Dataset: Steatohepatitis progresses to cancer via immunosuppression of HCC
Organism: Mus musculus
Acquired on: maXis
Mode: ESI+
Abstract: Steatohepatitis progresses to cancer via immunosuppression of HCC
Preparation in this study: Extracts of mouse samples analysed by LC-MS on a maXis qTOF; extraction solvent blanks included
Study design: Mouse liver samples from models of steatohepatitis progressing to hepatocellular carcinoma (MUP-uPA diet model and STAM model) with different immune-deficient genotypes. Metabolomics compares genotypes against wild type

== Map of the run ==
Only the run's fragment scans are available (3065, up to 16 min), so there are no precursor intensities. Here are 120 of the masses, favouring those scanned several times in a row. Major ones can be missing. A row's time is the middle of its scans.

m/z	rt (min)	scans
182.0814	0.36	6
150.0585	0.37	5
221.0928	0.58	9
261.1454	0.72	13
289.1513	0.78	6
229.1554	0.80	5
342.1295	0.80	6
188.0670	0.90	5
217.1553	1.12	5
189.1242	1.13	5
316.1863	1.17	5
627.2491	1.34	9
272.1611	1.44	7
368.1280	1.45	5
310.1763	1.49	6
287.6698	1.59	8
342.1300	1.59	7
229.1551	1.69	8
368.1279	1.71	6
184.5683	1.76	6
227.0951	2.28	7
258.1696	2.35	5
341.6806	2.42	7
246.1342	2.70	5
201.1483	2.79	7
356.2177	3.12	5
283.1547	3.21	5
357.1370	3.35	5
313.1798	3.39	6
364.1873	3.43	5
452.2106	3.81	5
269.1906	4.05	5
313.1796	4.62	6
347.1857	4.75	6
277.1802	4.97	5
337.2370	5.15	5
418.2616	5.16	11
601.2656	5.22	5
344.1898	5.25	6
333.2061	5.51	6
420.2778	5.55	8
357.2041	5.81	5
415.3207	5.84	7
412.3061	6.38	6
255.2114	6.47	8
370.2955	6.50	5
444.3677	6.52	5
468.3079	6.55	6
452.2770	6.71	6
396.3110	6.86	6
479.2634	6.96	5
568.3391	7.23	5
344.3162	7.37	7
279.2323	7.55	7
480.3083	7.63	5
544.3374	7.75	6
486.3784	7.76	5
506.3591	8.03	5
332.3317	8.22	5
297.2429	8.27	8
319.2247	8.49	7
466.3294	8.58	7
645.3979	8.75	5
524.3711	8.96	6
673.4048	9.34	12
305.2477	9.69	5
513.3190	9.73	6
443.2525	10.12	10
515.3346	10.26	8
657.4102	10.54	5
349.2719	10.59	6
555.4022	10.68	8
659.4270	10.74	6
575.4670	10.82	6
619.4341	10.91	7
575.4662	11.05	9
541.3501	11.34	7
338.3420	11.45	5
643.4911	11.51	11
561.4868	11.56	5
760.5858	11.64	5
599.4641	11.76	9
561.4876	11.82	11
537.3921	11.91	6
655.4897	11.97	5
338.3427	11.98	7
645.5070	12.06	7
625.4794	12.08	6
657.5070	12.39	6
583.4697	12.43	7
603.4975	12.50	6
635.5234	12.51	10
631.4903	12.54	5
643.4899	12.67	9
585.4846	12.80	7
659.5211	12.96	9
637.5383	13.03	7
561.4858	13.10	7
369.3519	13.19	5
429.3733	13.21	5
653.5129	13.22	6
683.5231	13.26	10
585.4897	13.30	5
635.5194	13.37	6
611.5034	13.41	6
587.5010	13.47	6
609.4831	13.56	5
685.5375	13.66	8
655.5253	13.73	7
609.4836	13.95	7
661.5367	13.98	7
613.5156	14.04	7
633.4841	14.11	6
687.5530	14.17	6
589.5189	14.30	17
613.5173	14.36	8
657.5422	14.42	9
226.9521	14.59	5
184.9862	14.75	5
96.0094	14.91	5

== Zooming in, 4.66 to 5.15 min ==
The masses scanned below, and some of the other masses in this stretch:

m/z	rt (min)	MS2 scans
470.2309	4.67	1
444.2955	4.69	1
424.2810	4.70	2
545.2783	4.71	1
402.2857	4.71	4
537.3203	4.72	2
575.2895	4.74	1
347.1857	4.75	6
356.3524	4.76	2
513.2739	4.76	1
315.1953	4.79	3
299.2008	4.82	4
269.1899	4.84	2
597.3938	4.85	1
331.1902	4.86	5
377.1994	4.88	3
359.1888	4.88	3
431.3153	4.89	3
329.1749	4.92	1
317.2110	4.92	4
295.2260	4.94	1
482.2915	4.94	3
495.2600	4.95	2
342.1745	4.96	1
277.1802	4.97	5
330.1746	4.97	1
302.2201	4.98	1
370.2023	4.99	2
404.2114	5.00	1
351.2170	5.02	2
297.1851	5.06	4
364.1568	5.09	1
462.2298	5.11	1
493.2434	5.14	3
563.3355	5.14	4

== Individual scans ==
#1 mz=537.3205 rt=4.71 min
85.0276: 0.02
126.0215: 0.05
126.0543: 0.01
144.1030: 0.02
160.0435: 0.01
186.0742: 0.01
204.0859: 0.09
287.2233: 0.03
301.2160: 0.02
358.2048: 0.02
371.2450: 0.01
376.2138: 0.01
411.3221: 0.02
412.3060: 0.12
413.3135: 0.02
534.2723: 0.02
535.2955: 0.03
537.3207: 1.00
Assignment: Ion C25H49N2O8S+, likely [M+H]+ of C25H48N2O8S; structure open. Estimated probability 0.91. Class: Fatty Acyls.
Annotated peaks: 537.3207 C25H49N2O8S+ (precursor) | 412.3060 C23H42NO5+ | 411.3221 C23H43N2O4+ | 376.2138 C18H34NO5S+ | 358.2048 C18H32NO4S+ | 287.2233 C16H31O4+ | 204.0859 C8H14NO5+ | 160.0435 C6H10NO2S+ | 126.0543 C6H8NO2+ | 126.0215 C2H8NO3S+ | 85.0276 C4H5O2+
Ranked candidates for C25H48N2O8S [M+H]+: C[N+](C)(C)CC(CC(=O)[O-])OC(=O)CCCCCCCCCCCCCCC(=O)NCCS(=O)(=O)O (in silico) (0.19) | not listed (0.81)

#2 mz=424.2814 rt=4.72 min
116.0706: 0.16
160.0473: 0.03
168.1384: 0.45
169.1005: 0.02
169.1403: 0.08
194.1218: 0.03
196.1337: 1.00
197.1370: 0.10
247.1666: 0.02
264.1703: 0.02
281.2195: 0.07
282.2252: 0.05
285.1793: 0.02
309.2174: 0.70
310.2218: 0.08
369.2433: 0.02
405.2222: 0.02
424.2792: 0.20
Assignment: Ion C22H38N3O5+, likely [M+H]+ of C22H37N3O5; structure open. Estimated probability 0.95.
Annotated peaks: 424.2792 C22H38N3O5+ (precursor) | 309.2174 C17H29N2O3+ | 196.1337 C11H18NO2+ | 168.1384 C10H18NO+ | 116.0706 C5H10NO2+

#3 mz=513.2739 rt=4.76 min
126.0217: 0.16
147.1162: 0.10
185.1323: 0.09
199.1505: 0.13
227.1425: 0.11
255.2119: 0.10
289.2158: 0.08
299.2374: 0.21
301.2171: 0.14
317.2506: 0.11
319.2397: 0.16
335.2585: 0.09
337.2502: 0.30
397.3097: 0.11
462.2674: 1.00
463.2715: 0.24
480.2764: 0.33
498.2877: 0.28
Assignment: Fragments with one fitting formula: 147.1162 C11H15+. No confident formula. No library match.

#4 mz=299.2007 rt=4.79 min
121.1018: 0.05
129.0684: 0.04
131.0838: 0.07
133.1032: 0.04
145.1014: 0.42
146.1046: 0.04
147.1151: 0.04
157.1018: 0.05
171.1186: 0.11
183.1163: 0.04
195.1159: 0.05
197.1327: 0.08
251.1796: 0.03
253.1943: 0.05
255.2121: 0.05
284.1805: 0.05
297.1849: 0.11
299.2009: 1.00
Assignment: Ion formula C20H27O2+; adduct and structure open. Estimated probability 1.00.
Annotated peaks: 299.2009 C20H27O2+ (precursor) | 255.2121 C19H27+ (CO2 lost) | 253.1943 C19H25+ (CH2O2 lost) | 251.1796 C19H23+ (CH4O2 lost) | 197.1327 C15H17+ | 195.1159 C15H15+ | 183.1163 C14H15+ | 157.1018 C12H13+ | 145.1014 C11H13+ | 121.1018 C9H13+

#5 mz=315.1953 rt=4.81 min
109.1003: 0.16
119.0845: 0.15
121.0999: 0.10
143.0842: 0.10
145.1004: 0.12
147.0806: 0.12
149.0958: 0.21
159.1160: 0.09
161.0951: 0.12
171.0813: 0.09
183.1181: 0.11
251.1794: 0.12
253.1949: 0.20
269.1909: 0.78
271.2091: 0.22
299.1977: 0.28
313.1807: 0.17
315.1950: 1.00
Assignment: Ion formula C20H27O3+; adduct and structure open. Estimated probability 1.00.
Annotated peaks: 315.1950 C20H27O3+ (precursor) | 269.1909 C19H25O+ (CH2O2 lost) | 253.1949 C19H25+ (CH2O3 lost) | 251.1794 C19H23+ (CH2O2 + H2O lost) | 171.0813 C12H11O+ | 161.0951 C11H13O+ | 159.1160 C12H15+ | 149.0958 C10H13O+ | 147.0806 C10H11O+ | 145.1004 C11H13+ | 109.1003 C8H13+

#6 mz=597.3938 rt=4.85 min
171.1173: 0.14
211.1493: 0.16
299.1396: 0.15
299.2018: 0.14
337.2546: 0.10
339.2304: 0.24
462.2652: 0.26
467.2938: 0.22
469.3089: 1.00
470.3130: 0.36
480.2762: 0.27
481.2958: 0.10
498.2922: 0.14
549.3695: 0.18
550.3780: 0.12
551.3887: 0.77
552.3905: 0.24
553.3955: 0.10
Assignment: Losses from the precursor: CH2O2 to 551.3887. Fragments with one fitting formula: 171.1173 C13H15+. No confident formula. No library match.

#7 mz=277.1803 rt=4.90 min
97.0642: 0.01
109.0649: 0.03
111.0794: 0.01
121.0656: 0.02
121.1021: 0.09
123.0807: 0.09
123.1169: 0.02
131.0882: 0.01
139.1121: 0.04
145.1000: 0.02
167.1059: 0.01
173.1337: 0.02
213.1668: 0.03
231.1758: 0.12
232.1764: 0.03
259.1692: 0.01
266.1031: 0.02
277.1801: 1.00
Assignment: Ion formula C17H25O3+; adduct and structure open. Estimated probability 1.00.
Annotated peaks: 277.1801 C17H25O3+ (precursor) | 259.1692 C17H23O2+ (H2O lost) | 231.1758 C16H23O+ (CH2O2 lost) | 167.1059 C10H15O2+ | 139.1121 C9H15O+ | 123.1169 C9H15+ | 123.0807 C8H11O+ | 121.1021 C9H13+ | 121.0656 C8H9O+ | 109.0649 C7H9O+ | 97.0642 C6H9O+

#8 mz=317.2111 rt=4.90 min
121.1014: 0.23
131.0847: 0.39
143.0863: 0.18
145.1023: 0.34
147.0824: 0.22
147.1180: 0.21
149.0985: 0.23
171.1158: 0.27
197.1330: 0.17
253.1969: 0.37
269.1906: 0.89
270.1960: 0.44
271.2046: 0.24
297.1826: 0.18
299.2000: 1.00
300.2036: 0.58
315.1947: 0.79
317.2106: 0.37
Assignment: Ion formula C20H29O3+; adduct and structure open. A better scan would help confirm this.

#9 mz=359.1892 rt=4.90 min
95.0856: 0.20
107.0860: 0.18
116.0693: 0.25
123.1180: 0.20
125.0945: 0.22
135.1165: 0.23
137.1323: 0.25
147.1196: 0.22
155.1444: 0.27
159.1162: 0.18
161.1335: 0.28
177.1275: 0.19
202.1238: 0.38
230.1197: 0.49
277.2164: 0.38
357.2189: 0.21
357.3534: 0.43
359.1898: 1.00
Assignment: Fragments with one fitting formula: 159.1162 C12H15+, 137.1323 C10H17+, 135.1165 C10H15+, 107.0860 C8H11+, 95.0856 C7H11+. No confident formula. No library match.

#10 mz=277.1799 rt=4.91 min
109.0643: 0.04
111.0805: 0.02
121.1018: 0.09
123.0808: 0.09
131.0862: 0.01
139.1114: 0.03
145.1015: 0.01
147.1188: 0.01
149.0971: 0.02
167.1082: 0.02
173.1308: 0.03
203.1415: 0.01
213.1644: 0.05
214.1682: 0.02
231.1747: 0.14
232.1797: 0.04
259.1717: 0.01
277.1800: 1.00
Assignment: Ion formula C17H25O3+; adduct and structure open. Estimated probability 1.00.
Annotated peaks: 277.1800 C17H25O3+ (precursor) | 231.1747 C16H23O+ (CH2O2 lost) | 213.1644 C16H21+ (CH2O2 + H2O lost) | 149.0971 C10H13O+ | 145.1015 C11H13+ | 139.1114 C9H15O+ | 131.0862 C10H11+ | 123.0808 C8H11O+ | 121.1018 C9H13+ | 111.0805 C7H11O+ | 109.0643 C7H9O+

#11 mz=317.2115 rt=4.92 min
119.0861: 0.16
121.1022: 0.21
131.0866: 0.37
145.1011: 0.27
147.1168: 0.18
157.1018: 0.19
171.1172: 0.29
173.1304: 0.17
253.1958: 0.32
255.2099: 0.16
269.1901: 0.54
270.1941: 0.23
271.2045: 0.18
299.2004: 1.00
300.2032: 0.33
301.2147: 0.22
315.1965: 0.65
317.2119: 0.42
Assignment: Ion formula C20H29O3+; adduct and structure open. Estimated probability 1.00.
Annotated peaks: 317.2119 C20H29O3+ (precursor) | 299.2004 C20H27O2+ (H2O lost) | 271.2045 C19H27O+ (CH2O2 lost) | 269.1901 C19H25O+ (CH4O2 lost) | 255.2099 C19H27+ (CH2O3 lost) | 253.1958 C19H25+ (CH2O2 + H2O lost) | 171.1172 C13H15+ | 157.1018 C12H13+ | 147.1168 C11H15+ | 145.1011 C11H13+ | 121.1022 C9H13+ | 119.0861 C9H11+

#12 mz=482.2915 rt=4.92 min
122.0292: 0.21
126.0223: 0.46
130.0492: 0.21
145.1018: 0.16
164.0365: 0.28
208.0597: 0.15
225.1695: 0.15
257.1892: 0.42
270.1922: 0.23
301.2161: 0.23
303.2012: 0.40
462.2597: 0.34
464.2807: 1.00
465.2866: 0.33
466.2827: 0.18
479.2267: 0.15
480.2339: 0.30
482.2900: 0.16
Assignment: Losses from the precursor: H2O to 464.2807. Fragments with one fitting formula: 145.1018 C11H13+, 130.0492 C5H8NO3+. No confident formula. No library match.

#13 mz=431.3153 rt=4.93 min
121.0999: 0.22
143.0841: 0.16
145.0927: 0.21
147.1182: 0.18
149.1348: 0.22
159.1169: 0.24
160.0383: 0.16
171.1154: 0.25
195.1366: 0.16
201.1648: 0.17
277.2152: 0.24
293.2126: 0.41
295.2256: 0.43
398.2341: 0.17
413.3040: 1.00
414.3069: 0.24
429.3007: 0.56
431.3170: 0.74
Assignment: Ion formula C27H43O4+; adduct and structure open.

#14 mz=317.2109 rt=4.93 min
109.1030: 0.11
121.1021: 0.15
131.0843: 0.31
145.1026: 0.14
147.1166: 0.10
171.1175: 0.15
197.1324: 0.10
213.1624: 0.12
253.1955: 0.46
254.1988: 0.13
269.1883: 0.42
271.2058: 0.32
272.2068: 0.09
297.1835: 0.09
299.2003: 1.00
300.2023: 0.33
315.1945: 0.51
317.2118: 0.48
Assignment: Ion C20H29O3+, likely [M+H]+ of C20H28O3; structure open. Estimated probability 0.89.
Annotated peaks: 317.2118 C20H29O3+ (precursor) | 299.2003 C20H27O2+ (H2O lost) | 271.2058 C19H27O+ (CH2O2 lost) | 253.1955 C19H25+ (CH2O2 + H2O lost) | 197.1324 C15H17+ | 171.1175 C13H15+ | 147.1166 C11H15+ | 121.1021 C9H13+
Ranked candidates for C20H28O3 [M+H]+: CC(C)(O)c1ccc2c(c1)CCC1C(C)(C(=O)O)CCCC21C (0.13) | 12-hydroxy-kaura-9(11),16-dien-18-oic acid, C=C1CC23CCC4C(C)(C(=O)O)CCCC4(C)C2=CC(O)C1C3 (0.05) | CC(C)c1ccc2c(c1)C(O)CC1C(C)(C(=O)O)CCCC21C (0.05) | not listed (0.77)

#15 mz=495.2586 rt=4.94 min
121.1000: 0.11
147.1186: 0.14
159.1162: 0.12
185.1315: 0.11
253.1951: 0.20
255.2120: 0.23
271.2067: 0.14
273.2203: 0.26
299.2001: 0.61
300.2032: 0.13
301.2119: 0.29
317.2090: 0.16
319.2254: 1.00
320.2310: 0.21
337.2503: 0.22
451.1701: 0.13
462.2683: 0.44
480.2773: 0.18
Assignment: Ion C26H39O9+, likely [M+H]+ of C26H38O9; structure open. Estimated probability 0.74.
Annotated peaks: 319.2254 C20H31O3+ | 299.2001 C20H27O2+ | 273.2203 C19H29O+ | 271.2067 C19H27O+ | 255.2120 C19H27+ | 253.1951 C19H25+ | 185.1315 C14H17+ | 159.1162 C12H15+

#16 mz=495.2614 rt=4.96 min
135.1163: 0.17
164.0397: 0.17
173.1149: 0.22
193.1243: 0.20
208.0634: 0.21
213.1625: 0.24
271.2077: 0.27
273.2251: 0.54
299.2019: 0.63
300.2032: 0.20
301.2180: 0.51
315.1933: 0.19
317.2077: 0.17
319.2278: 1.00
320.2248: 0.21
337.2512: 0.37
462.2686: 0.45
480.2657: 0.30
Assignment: Best ion formula, uncertain: C26H39O9+. A better scan would help confirm this.

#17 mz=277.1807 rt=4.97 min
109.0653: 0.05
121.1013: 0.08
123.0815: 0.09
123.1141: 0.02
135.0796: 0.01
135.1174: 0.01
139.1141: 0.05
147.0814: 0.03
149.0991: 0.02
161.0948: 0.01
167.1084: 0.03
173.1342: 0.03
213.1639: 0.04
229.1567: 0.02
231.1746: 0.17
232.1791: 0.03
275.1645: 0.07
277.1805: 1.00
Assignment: Tentatively 13-Keto-8(14)-Podocarpen-18-oic acid, CC1(C(=O)O)CCCC2(C)C3CCC(=O)C=C3CCC12 (C17H24O3, [M+H]+). Estimated probability 0.58.
Annotated peaks: 277.1805 C17H25O3+ (precursor) | 231.1746 C16H23O+ (CH2O2 lost) | 213.1639 C16H21+ (CH2O2 + H2O lost) | 147.0814 C10H11O+ | 135.1174 C10H15+ | 135.0796 C9H11O+ | 123.0815 C8H11O+ | 121.1013 C9H13+ | 109.0653 C7H9O+
Ranked candidates for C17H24O3 [M+H]+: 13-Keto-8(14)-Podocarpen-18-oic acid, CC1(C(=O)O)CCCC2(C)C3CCC(=O)C=C3CCC12 (0.58) | CC1(C(=O)O)CCC2C(CCC3=CC(=O)CCC32C)C1 (0.04) | CC(C)=C1CC(C)(C(=O)O)C23CCCC12CC(=O)CC3 (0.03) | not listed (0.35)

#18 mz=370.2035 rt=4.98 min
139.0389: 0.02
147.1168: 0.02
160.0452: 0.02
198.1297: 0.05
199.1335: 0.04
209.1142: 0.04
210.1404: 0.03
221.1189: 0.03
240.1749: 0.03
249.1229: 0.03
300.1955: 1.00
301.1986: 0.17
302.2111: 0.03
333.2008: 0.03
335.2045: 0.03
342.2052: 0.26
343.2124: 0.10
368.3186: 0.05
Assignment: Best ion formula, uncertain: C22H28NO4+. A better scan would help confirm this. Estimated probability 0.84.
Annotated peaks: 342.2052 C21H28NO3+ (CO lost) | 300.1955 C19H26NO2+ (C3H2O2 lost) | 199.1335 C11H19O3+

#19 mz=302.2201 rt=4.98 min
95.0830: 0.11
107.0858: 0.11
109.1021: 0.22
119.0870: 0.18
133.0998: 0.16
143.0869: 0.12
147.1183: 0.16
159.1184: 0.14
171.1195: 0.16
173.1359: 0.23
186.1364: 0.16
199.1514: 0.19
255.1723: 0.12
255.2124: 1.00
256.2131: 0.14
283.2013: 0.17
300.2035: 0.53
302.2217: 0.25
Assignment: Fragments with one fitting formula: 109.1021 C8H13+, 107.0858 C8H11+. No confident formula. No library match.

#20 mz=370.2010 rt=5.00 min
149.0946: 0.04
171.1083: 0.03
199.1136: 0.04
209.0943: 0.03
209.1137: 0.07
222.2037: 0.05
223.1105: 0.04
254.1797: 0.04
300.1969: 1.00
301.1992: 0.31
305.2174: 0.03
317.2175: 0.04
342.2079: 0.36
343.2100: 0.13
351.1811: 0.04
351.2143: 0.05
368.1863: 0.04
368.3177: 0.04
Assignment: Best ion formula, uncertain: C22H28NO4+. Estimated probability 0.87.
Annotated peaks: 342.2079 C21H28NO3+ (CO lost) | 300.1969 C19H26NO2+ (C3H2O2 lost) | 223.1105 C16H15O+

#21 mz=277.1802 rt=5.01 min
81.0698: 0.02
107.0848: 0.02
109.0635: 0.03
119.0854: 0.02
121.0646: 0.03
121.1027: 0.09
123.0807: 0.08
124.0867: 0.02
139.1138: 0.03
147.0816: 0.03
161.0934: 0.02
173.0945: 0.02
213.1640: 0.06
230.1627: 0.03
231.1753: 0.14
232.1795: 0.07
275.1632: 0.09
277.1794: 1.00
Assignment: Tentatively 13-Keto-8(14)-Podocarpen-18-oic acid, CC1(C(=O)O)CCCC2(C)C3CCC(=O)C=C3CCC12 (C17H24O3, [M+H]+).

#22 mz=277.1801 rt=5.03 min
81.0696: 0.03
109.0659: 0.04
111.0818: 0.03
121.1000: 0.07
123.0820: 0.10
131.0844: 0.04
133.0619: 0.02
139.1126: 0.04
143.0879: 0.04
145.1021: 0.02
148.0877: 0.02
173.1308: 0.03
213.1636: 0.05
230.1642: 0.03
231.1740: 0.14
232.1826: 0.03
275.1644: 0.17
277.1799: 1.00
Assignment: Ion formula C17H25O3+; adduct and structure open.

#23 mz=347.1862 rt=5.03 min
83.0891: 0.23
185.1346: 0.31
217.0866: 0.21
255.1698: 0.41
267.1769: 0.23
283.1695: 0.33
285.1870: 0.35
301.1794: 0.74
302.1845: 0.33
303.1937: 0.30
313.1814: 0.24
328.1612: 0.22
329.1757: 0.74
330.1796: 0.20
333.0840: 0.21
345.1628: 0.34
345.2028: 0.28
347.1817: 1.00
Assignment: Losses from the precursor: H2O to 329.1757, CH2O2 + H2O to 283.1695, C6H10O5 to 185.1346. No confident formula. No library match.

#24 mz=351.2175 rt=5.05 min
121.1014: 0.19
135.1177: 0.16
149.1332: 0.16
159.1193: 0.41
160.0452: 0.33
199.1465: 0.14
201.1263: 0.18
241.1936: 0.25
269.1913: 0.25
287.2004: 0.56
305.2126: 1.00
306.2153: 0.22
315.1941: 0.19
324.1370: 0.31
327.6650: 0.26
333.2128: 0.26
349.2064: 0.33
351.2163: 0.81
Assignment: Ion C20H31O5+, likely [M+H]+ of C20H30O5; structure open.

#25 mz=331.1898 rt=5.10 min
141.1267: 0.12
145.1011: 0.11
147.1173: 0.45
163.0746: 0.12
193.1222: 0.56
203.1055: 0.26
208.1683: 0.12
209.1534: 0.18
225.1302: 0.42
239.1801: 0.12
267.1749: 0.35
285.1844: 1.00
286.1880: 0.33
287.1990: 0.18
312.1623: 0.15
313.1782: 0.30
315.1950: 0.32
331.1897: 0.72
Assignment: Ion formula C20H27O4+; adduct and structure open. Estimated probability 1.00.
Annotated peaks: 331.1897 C20H27O4+ (precursor) | 313.1782 C20H25O3+ (H2O lost) | 287.1990 C19H27O2+ (CO2 lost) | 285.1844 C19H25O2+ (CH2O2 lost) | 267.1749 C19H23O+ (CH2O2 + H2O lost) | 239.1801 C18H23+ (C2H4O4 lost) | 209.1534 C13H21O2+ | 203.1055 C13H15O2+ | 193.1222 C12H17O2+ | 163.0746 C10H11O2+ | 147.1173 C11H15+ | 145.1011 C11H13+ | 141.1267 C9H17O+

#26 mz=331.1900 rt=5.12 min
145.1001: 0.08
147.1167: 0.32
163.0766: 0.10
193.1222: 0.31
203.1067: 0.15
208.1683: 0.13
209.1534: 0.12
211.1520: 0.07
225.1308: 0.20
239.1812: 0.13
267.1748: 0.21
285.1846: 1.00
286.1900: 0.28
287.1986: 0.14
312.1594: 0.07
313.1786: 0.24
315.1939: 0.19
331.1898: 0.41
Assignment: Ion formula C20H27O4+; adduct and structure open. Estimated probability 1.00.
Annotated peaks: 331.1898 C20H27O4+ (precursor) | 313.1786 C20H25O3+ (H2O lost) | 285.1846 C19H25O2+ (CH2O2 lost) | 267.1748 C19H23O+ (CH2O2 + H2O lost) | 209.1534 C13H21O2+ | 203.1067 C13H15O2+ | 193.1222 C12H17O2+ | 147.1167 C11H15+

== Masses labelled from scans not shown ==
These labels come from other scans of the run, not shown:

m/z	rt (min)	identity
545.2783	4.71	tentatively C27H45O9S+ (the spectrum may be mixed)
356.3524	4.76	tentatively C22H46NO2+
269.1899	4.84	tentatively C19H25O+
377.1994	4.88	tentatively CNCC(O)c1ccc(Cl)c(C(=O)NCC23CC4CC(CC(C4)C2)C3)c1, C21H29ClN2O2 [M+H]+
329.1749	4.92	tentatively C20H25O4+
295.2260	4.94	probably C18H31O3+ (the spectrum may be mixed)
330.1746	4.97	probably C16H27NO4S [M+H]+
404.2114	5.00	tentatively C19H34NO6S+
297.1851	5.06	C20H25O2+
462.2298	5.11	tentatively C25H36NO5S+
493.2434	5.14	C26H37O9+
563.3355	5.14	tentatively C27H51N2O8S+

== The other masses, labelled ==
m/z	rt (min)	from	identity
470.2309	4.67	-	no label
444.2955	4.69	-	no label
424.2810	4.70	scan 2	probably C22H37N3O5 [M+H]+
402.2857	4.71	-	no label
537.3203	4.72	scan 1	probably C25H48N2O8S [M+H]+
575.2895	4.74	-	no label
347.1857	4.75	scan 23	no label
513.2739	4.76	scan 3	no label
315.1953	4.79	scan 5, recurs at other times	C20H27O3+ (perhaps background, or a peak's tail)
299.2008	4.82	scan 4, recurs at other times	C20H27O2+ (perhaps background, or a peak's tail)
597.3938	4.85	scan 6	no label
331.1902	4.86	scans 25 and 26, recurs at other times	C20H27O4+ (perhaps background, or a peak's tail)
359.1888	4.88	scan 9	no label
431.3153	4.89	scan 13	probably C27H43O4+
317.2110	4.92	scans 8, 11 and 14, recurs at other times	probably C20H28O3 [M+H]+ (perhaps background, or a peak's tail)
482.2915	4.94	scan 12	no label
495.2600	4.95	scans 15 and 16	probably C26H38O9 [M+H]+
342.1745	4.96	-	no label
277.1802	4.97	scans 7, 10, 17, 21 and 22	tentatively 13-Keto-8(14)-Podocarpen-18-oic acid, C17H24O3 [M+H]+
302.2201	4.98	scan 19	no label
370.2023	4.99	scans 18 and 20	tentatively C22H28NO4+
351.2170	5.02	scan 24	probably C20H30O5 [M+H]+
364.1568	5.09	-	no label